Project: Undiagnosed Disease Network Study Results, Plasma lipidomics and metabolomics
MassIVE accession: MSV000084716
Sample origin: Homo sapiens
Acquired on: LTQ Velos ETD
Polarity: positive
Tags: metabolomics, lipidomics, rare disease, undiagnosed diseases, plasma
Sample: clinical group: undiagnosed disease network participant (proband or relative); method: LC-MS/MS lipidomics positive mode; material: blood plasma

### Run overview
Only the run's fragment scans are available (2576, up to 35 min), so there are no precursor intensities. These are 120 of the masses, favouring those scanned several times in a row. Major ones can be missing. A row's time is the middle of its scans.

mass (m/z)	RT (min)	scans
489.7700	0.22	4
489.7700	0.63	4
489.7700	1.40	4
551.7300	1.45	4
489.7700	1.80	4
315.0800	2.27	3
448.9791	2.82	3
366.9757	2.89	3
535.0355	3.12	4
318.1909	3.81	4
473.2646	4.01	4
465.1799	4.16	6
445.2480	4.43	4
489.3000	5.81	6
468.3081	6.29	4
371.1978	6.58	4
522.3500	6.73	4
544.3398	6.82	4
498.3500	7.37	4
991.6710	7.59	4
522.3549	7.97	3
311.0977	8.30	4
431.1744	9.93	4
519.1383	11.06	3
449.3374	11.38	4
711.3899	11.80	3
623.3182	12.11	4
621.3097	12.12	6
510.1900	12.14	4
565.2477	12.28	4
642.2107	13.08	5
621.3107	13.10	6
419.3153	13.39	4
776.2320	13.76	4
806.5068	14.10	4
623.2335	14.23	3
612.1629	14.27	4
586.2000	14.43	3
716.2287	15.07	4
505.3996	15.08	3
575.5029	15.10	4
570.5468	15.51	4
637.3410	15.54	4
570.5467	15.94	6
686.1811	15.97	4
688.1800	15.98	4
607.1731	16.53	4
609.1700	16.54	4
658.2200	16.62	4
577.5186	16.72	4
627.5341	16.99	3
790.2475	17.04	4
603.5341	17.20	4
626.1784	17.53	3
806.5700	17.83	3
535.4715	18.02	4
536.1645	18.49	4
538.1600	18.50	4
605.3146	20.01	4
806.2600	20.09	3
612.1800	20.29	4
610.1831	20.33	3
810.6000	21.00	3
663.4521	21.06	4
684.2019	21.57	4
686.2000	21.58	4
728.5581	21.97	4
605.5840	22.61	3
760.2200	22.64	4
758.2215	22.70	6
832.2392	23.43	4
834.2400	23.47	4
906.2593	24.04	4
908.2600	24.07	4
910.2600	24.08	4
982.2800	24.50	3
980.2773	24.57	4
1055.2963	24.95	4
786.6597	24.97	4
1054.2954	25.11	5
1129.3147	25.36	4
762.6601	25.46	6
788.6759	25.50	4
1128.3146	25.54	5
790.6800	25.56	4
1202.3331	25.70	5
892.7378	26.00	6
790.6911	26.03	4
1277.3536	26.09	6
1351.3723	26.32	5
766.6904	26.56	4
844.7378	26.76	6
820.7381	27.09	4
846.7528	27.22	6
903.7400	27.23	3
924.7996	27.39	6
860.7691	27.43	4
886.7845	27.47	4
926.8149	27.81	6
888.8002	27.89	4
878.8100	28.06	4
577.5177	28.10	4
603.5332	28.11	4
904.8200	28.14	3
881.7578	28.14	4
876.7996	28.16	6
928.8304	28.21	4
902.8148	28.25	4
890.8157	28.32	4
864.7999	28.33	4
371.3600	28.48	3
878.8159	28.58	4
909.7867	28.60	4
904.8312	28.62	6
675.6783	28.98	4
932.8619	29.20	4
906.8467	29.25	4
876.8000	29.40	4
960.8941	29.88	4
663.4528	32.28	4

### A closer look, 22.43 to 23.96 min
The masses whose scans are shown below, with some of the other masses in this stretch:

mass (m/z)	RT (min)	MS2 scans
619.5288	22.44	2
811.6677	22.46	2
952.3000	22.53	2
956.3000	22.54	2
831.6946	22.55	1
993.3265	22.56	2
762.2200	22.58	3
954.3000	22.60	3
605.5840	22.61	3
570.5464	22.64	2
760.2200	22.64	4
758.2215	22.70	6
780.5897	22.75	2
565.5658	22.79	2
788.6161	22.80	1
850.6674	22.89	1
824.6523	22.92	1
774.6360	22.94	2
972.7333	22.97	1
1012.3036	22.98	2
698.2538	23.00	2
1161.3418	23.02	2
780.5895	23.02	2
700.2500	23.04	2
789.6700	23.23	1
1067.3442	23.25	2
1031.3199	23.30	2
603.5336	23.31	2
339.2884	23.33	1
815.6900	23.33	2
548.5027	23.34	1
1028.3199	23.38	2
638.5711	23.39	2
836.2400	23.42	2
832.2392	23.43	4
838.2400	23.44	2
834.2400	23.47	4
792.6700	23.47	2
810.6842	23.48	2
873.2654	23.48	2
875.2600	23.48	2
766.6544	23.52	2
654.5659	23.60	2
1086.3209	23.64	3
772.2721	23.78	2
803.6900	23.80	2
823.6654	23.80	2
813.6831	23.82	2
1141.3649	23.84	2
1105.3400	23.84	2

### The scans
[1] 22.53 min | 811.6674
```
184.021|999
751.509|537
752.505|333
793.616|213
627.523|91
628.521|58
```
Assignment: Ion formula probably C47H92N2O6P+. This scan alone may not settle the call. Some main peaks are unassigned, so the spectrum may be mixed.

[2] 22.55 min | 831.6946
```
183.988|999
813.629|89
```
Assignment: Ion formula probably C47H96N2O7P+. This scan alone may not settle the call.

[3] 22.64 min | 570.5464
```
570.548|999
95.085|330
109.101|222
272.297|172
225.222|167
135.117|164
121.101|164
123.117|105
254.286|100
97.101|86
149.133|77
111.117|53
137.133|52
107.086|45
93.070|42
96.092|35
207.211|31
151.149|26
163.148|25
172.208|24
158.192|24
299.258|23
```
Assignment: Ion formula probably C35H72NO4+. This scan alone may not settle the call.
Fragment ions: m/z 93.070 C7H9+ | m/z 95.085 C7H11+ | m/z 97.101 C7H13+ | m/z 107.086 C8H11+ | m/z 109.101 C8H13+ | m/z 111.117 C8H15+ | m/z 121.101 C9H13+ | m/z 123.117 C9H15+ | m/z 135.117 C10H15+ | m/z 137.133 C10H17+ | m/z 149.133 C11H17+ | m/z 151.149 C11H19+ | m/z 163.148 C12H19+ | m/z 207.211 C15H27+ | m/z 225.222 C15H29O+ | m/z 299.258 C18H35O3+ | m/z 570.548 precursor

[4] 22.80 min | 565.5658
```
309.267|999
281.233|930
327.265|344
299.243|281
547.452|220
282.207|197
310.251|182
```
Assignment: The ion is C36H73N2O2+. This scan alone may not settle the call.

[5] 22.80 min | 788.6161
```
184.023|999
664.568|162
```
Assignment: Ion formula probably C44H87NO8P+.

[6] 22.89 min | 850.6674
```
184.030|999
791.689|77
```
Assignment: The ion is C50H93NO7P+. Likely class: Glycerophospholipids. This scan alone may not settle the call.

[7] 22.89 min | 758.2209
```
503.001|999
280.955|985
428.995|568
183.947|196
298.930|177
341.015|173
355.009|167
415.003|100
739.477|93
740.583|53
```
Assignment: Reads as siloxane background ion. This scan alone may not settle the call.

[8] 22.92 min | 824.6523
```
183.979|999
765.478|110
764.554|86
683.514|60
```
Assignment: Ion formula probably C48H91NO7P+. Likely class: Glycerophospholipids. This scan alone may not settle the call.

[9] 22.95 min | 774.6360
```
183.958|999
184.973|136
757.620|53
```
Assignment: Ion formula probably C44H89NO7P+. This scan alone may not settle the call. Some main peaks are unassigned, so the spectrum may be mixed.

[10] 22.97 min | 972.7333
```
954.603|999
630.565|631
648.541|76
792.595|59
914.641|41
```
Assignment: Ion formula probably C54H102NO13+. This scan alone may not settle the call. Some main peaks are unassigned, so the spectrum may be mixed.

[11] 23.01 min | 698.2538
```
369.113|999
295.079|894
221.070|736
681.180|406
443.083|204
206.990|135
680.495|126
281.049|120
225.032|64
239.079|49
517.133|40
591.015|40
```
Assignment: Reads as siloxane background ion. This scan alone may not settle the call.

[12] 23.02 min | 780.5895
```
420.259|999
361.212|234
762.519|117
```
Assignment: The ion is C45H83NO7P+. This scan alone may not settle the call.

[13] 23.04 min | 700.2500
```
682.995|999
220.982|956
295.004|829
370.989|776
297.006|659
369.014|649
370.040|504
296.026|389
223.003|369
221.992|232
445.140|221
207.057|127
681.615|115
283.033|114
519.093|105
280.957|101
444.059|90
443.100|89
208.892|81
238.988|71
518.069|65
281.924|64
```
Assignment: Reads as siloxane background ion. This scan alone may not settle the call.

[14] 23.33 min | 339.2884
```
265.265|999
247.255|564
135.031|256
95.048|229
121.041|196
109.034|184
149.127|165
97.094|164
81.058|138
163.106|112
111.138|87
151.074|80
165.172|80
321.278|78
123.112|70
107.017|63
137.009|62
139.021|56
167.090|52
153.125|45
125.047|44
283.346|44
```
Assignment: The ion is C21H39O3+. This scan alone may not settle the call. Some main peaks are unassigned, so the spectrum may be mixed.

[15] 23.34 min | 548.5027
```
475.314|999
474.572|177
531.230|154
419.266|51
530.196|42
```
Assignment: The ion is C35H66NO3+. This scan alone may not settle the call. Some main peaks are unassigned, so the spectrum may be mixed.

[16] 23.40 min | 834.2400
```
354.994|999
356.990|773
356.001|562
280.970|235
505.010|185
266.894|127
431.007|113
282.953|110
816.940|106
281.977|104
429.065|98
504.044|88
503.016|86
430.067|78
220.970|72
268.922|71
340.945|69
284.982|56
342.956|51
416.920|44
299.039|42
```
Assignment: Reads as siloxane background ion. This scan alone may not settle the call.

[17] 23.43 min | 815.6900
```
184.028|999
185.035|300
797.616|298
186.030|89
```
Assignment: A weak lead: SM 42:2;O2, C47H93N2O6P, [M+H]+. What was isolated is the M+2 isotope of that ion.

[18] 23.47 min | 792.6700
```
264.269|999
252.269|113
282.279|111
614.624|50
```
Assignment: Probably HexCer 42:2;O2, C48H91NO8, as [M+H-H2O]+.
Fragment ions: m/z 252.269 C17H34N+ | m/z 264.269 C18H34N+ | m/z 282.279 C18H36NO+ | m/z 614.624 C42H80NO+

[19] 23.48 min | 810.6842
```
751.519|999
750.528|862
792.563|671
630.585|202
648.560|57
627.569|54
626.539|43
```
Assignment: Ion formula probably C48H92NO8+. This scan alone may not settle the call. Some main peaks are unassigned, so the spectrum may be mixed.

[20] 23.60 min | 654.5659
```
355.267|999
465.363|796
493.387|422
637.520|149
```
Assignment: The ion is C39H76NO6+. This scan alone may not settle the call. Some main peaks are unassigned, so the spectrum may be mixed.

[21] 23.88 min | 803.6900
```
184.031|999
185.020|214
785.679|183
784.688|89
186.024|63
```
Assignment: Ion formula probably C46H94N2O6P+. What was isolated is the M+2 isotope of that ion.

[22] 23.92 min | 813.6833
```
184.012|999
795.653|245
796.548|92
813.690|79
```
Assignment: The ion is C47H94N2O6P+. This scan alone may not settle the call.

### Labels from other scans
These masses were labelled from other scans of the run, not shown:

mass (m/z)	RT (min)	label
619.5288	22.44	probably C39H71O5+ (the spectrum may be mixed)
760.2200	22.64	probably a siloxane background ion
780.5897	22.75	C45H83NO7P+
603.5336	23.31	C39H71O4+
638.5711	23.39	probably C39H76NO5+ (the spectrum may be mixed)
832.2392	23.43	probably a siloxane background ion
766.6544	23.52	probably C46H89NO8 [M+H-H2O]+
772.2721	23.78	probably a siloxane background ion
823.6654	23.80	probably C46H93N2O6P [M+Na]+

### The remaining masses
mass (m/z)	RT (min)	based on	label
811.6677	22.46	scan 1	tentatively C47H92N2O6P+ (the spectrum may be mixed)
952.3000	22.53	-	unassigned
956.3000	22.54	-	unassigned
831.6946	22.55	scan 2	tentatively C47H96N2O7P+
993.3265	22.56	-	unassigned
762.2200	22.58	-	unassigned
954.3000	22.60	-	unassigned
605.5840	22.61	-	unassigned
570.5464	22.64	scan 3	tentatively C35H72NO4+
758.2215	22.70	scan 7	probably a siloxane background ion
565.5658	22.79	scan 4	probably C36H73N2O2+
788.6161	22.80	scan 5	tentatively C44H87NO8P+
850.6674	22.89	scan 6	probably C50H93NO7P+
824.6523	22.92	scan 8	tentatively C48H91NO7P+
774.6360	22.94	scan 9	tentatively C44H89NO7P+ (the spectrum may be mixed)
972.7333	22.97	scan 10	tentatively C54H102NO13+ (the spectrum may be mixed)
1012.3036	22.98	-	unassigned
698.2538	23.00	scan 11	probably a siloxane background ion
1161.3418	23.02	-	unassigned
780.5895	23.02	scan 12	probably C45H83NO7P+
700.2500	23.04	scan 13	probably a siloxane background ion
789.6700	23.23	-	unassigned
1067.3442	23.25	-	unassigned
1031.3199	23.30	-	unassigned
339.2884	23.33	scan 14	probably C21H39O3+ (the spectrum may be mixed)
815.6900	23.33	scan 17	perhaps an isotope peak of C47H94N2O6P+
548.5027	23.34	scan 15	probably C35H66NO3+ (the spectrum may be mixed)
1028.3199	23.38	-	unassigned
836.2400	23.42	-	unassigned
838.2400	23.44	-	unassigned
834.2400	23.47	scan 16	probably a siloxane background ion
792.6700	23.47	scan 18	likely HexCer 42:2;O2, C48H91NO8 [M+H-H2O]+
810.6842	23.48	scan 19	tentatively C48H92NO8+ (the spectrum may be mixed)
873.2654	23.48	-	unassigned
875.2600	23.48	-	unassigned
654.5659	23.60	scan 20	probably C39H76NO6+ (the spectrum may be mixed)
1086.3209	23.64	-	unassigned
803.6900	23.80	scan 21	perhaps an isotope peak of C46H94N2O6P+
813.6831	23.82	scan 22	probably C47H94N2O6P+
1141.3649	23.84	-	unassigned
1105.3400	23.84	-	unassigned